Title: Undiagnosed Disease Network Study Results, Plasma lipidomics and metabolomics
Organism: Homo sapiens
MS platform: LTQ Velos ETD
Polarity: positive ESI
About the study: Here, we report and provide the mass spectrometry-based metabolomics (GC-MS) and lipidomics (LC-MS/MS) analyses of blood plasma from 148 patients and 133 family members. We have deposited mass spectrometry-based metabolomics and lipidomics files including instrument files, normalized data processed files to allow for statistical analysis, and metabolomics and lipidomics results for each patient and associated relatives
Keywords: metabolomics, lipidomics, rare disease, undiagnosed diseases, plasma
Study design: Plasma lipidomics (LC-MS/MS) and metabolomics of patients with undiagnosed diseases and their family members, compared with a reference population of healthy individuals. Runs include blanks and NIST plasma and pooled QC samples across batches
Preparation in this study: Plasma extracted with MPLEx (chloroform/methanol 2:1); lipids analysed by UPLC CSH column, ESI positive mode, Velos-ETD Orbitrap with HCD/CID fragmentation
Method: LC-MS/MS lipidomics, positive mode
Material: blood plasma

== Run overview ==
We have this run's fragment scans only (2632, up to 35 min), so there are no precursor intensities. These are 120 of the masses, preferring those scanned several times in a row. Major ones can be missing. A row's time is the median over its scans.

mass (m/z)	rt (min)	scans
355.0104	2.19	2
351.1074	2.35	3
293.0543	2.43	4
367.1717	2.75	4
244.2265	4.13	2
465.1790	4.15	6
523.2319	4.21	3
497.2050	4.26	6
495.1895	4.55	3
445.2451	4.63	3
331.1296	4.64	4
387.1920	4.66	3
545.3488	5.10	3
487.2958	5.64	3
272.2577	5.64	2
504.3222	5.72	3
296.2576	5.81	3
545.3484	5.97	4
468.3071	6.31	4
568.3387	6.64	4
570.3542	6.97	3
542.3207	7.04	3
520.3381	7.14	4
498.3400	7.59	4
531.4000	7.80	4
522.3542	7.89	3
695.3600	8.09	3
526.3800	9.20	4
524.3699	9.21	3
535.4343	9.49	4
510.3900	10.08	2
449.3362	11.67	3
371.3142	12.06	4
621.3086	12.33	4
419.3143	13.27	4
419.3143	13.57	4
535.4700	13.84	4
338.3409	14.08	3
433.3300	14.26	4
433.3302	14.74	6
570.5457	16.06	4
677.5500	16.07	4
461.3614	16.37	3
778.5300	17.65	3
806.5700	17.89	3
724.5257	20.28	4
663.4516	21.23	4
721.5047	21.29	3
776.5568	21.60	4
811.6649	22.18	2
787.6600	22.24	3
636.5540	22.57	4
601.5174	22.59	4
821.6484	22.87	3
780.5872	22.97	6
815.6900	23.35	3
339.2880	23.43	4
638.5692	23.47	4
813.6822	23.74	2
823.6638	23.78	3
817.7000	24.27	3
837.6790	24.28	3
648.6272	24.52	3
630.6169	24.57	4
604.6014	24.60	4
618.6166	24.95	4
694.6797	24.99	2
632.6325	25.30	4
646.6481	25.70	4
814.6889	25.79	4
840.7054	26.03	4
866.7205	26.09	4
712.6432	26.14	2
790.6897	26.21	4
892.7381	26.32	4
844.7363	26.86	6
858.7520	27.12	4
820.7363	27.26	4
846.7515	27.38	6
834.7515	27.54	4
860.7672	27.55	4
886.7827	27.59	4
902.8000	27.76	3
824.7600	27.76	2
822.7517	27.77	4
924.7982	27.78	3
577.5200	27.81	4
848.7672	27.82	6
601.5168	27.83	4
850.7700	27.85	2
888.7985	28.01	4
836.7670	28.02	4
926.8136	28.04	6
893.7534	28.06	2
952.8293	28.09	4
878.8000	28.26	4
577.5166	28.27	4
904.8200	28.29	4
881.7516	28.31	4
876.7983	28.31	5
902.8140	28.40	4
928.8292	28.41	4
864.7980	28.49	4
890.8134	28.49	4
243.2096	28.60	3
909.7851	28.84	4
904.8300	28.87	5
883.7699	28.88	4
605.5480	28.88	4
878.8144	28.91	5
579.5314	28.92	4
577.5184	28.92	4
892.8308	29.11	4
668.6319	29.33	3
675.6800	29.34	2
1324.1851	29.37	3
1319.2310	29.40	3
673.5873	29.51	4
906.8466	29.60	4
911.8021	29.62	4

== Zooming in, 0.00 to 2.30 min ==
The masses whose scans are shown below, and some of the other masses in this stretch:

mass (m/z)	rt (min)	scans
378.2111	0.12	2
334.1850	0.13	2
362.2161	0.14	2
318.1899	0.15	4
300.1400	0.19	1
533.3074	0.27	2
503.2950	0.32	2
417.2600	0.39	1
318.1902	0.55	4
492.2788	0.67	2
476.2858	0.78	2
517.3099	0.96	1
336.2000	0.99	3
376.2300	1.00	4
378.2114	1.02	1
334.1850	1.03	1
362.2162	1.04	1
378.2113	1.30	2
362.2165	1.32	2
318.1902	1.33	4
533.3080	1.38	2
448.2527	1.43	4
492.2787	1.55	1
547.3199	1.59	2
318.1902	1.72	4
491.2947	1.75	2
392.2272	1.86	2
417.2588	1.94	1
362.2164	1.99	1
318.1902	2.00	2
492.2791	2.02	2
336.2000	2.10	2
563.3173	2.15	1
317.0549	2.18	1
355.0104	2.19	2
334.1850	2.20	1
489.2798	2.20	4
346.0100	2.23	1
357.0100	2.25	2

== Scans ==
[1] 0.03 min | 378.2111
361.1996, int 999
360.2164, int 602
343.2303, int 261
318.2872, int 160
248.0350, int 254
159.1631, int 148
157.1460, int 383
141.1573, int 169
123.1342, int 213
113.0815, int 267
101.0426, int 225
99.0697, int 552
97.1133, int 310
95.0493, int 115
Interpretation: Small ions: 113.0815 C4H9N4+, 95.0493 C6H7O+.

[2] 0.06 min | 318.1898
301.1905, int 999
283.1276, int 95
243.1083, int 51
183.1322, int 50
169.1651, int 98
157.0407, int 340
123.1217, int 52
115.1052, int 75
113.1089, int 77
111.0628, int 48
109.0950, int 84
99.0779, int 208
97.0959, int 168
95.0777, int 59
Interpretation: The ion is C15H28NO6+. This scan alone may not settle the call.

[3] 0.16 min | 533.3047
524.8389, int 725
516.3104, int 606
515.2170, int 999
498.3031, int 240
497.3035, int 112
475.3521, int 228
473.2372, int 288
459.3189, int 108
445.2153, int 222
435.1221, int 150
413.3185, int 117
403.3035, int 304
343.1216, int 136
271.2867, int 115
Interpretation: Unassigned.

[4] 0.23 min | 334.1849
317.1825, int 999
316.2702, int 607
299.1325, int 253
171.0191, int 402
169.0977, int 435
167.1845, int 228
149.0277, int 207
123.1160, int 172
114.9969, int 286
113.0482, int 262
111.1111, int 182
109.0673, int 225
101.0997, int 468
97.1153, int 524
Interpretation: Small ions: 123.1160 C9H15+.

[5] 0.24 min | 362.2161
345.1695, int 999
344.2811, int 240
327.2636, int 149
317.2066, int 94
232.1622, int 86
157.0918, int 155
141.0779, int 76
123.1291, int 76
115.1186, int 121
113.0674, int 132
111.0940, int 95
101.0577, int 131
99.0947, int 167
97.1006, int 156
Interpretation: The ion is C17H32NO7+. This scan alone may not settle the call. Much of the strong signal is not assigned to this ion.

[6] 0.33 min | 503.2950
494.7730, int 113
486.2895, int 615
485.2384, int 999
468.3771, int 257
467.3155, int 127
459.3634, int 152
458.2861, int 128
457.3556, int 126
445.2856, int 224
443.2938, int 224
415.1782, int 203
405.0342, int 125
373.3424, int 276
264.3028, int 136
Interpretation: Ion formula probably C27H44NaO7+. This scan alone may not settle the call. Much of the strong signal is not assigned to this ion.

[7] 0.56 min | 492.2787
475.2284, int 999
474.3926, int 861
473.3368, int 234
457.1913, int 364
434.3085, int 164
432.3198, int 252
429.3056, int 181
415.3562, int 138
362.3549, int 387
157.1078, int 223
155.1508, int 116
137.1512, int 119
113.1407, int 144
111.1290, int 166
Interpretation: Small ions: 157.1078 C6H13N4O+.

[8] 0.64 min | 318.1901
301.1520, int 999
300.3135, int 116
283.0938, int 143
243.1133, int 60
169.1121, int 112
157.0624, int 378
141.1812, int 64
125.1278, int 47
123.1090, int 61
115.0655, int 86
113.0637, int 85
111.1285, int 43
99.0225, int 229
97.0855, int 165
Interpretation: Ion formula probably C15H28NO6+. This scan alone may not settle the call.

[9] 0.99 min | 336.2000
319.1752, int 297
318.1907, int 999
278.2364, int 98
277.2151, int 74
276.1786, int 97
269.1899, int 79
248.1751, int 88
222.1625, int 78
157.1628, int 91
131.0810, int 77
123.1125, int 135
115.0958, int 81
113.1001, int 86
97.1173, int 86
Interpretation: Losses from the precursor: H2O to 318.1907. Formula candidates: C15H30NO7+, score 0.57; C14H27N5NaO3+, score 0.21. Top candidate: [M+H]+ of C15H29NO7. Under C15H30NO7+: assigned product ions: 319.1752 C15H27O7+, 318.1907 C15H28NO6+.

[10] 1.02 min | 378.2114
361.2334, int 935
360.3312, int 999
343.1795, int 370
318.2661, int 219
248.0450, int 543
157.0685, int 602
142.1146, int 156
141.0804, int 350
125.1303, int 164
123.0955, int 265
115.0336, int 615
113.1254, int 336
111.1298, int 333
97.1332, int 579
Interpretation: The ion is C17H32NO8+. This scan alone may not settle the call. Much of the strong signal is not assigned to this ion.

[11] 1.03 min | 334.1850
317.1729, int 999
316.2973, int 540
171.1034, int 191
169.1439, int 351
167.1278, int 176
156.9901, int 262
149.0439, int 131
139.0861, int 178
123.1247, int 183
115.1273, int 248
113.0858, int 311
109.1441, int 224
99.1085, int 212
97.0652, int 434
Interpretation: Small ions: 169.1439 C8H17N4+, 139.0861 C7H11N2O+, 97.0652 C6H9O+.

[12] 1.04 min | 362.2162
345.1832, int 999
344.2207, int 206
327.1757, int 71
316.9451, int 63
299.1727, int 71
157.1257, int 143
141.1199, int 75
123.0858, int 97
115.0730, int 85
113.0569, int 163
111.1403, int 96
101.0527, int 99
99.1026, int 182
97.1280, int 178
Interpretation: The ion is C17H32NO7+. This scan alone may not settle the call. Much of the strong signal is not assigned to this ion.

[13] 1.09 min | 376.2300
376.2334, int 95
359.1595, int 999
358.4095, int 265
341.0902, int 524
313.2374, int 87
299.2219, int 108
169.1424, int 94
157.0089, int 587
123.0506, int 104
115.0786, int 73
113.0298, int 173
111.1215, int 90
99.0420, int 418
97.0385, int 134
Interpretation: No annotation.

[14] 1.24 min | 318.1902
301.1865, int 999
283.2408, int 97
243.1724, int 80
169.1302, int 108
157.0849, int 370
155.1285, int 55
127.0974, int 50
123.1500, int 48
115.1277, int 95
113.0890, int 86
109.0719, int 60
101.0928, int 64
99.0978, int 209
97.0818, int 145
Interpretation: The ion is C15H28NO6+. This scan alone may not settle the call.

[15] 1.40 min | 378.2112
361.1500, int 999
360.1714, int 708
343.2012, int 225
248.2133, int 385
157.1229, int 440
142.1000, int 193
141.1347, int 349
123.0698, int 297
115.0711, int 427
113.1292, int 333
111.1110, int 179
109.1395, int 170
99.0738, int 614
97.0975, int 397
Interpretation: Ion formula probably C17H32NO8+. This scan alone may not settle the call. Much of the strong signal is not assigned to this ion.

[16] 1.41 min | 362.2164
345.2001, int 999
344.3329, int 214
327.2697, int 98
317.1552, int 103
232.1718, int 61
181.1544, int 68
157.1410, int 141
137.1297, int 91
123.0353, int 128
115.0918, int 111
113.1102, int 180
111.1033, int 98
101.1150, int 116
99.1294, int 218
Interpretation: The ion is C17H32NO7+. This scan alone may not settle the call. Much of the strong signal is not assigned to this ion.

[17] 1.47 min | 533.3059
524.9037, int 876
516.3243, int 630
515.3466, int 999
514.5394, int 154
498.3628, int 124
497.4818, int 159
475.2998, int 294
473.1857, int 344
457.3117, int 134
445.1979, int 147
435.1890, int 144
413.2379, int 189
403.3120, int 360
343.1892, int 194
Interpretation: Ion formula probably C26H41N6O6+. This ion alone may not settle the call. Much of the strong signal is not assigned to this ion.

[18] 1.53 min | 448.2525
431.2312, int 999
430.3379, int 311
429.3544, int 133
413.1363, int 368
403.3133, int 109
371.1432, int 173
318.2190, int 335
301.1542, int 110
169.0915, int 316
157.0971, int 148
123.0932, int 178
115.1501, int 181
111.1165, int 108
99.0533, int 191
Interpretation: Small ions: 157.0971 C7H13N2O2+, 111.1165 C8H15+.

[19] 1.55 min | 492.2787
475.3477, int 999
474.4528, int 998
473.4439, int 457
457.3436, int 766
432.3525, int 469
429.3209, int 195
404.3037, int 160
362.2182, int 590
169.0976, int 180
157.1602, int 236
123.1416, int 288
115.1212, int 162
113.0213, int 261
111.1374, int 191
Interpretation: The ion is C23H42NO10+. This scan alone may not settle the call. Much of the strong signal is not assigned to this ion.

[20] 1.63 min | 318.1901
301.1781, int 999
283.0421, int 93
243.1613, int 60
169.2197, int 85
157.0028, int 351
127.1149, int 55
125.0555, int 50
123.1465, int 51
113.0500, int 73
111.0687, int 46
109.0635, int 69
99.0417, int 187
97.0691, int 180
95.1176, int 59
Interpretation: The ion is C15H28NO6+. This scan alone may not settle the call. Much of the strong signal is not assigned to this ion.

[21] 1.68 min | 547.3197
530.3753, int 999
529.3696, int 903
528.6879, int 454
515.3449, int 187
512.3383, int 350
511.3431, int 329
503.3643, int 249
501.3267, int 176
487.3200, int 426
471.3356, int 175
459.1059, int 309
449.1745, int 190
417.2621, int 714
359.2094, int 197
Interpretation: Losses from the precursor: HCl to 511.3431.

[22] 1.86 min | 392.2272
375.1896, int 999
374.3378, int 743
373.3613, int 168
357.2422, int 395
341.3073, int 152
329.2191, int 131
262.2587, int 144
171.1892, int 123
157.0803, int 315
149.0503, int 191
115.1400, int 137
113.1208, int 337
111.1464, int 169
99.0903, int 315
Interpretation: Ion formula probably C19H30N5O4+. This scan alone may not settle the call.

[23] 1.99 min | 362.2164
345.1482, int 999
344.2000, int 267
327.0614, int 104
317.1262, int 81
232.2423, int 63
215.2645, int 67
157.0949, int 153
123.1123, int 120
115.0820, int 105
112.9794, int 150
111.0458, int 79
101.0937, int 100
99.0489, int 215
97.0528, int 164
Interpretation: The ion is C17H32NO7+. This scan alone may not settle the call. Much of the strong signal is not assigned to this ion.

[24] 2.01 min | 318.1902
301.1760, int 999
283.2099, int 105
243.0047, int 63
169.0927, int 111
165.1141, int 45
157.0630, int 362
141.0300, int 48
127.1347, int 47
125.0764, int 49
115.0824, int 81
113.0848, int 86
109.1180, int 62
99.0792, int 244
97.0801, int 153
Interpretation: The ion is C15H28NO6+. This scan alone may not settle the call. Much of the strong signal is not assigned to this ion.

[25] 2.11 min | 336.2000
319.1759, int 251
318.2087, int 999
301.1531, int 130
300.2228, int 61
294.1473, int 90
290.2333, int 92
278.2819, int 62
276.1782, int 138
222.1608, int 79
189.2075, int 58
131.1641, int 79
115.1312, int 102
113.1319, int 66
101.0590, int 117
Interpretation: Losses from the precursor: C2H4O2 to 276.1782. Small ions: 113.1319 C8H17+.

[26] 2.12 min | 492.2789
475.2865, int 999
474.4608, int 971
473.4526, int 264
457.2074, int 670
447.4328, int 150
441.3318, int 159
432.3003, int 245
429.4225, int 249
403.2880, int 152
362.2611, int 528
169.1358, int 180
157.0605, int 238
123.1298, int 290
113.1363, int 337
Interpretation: The ion is C23H42NO10+. This scan alone may not settle the call. Much of the strong signal is not assigned to this ion.

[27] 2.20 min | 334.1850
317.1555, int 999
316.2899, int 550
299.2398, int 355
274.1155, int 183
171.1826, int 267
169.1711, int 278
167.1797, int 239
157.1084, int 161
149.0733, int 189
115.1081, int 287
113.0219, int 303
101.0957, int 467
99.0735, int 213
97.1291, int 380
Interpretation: The ion is C15H28NO7+. This scan alone may not settle the call.

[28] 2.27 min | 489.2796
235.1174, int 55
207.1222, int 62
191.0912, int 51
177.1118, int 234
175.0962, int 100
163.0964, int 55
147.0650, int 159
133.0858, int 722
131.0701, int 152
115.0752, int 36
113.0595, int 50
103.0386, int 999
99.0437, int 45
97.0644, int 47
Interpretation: Small ions: 163.0964 C7H15O4+, 147.0650 C6H11O4+, 133.0858 C6H13O3+, 131.0701 C6H11O3+, 103.0386 C4H7O3+. Often a marker: 133.0858 (polyethylene glycol unit); isomers are possible.

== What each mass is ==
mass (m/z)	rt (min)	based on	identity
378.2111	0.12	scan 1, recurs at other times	not assigned (perhaps background, or a peak's tail)
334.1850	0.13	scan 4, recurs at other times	not assigned (perhaps background, or a peak's tail)
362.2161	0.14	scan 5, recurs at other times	probably C17H32NO7+ (the spectrum may be mixed) (perhaps background, or a peak's tail)
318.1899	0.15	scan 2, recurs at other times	probably C15H28NO6+ (perhaps background, or a peak's tail)
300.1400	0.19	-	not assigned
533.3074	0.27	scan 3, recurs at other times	not assigned (perhaps background, or a peak's tail)
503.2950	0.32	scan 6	tentatively C27H44NaO7+ (the spectrum may be mixed)
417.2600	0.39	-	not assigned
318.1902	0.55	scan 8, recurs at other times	tentatively C15H28NO6+ (perhaps background, or a peak's tail)
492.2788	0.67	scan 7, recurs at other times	not assigned (perhaps background, or a peak's tail)
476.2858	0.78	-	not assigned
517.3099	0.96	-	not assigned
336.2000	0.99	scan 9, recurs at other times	not assigned (perhaps background, or a peak's tail)
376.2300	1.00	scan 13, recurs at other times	not assigned (perhaps background, or a peak's tail)
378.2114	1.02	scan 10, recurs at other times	probably C17H32NO8+ (the spectrum may be mixed) (perhaps background, or a peak's tail)
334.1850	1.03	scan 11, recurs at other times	not assigned (perhaps background, or a peak's tail)
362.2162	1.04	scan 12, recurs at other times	probably C17H32NO7+ (the spectrum may be mixed) (perhaps background, or a peak's tail)
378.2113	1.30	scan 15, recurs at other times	tentatively C17H32NO8+ (the spectrum may be mixed) (perhaps background, or a peak's tail)
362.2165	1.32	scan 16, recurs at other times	probably C17H32NO7+ (the spectrum may be mixed) (perhaps background, or a peak's tail)
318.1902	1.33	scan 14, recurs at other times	probably C15H28NO6+ (perhaps background, or a peak's tail)
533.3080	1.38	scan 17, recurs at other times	tentatively C26H41N6O6+ (the spectrum may be mixed) (perhaps background, or a peak's tail)
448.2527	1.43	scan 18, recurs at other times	not assigned (perhaps background, or a peak's tail)
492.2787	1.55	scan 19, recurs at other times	probably C23H42NO10+ (the spectrum may be mixed) (perhaps background, or a peak's tail)
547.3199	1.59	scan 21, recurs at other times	not assigned (perhaps background, or a peak's tail)
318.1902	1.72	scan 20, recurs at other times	probably C15H28NO6+ (the spectrum may be mixed) (perhaps background, or a peak's tail)
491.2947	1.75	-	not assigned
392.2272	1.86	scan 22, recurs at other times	tentatively C19H30N5O4+ (perhaps background, or a peak's tail)
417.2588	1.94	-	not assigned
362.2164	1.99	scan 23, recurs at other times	probably C17H32NO7+ (the spectrum may be mixed) (perhaps background, or a peak's tail)
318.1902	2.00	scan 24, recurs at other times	probably C15H28NO6+ (the spectrum may be mixed) (perhaps background, or a peak's tail)
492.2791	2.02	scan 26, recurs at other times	probably C23H42NO10+ (the spectrum may be mixed) (perhaps background, or a peak's tail)
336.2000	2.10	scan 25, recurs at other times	not assigned (perhaps background, or a peak's tail)
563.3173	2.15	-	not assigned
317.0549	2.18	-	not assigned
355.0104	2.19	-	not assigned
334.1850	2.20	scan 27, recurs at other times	probably C15H28NO7+ (perhaps background, or a peak's tail)
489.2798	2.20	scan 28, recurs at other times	not assigned (perhaps background, or a peak's tail)
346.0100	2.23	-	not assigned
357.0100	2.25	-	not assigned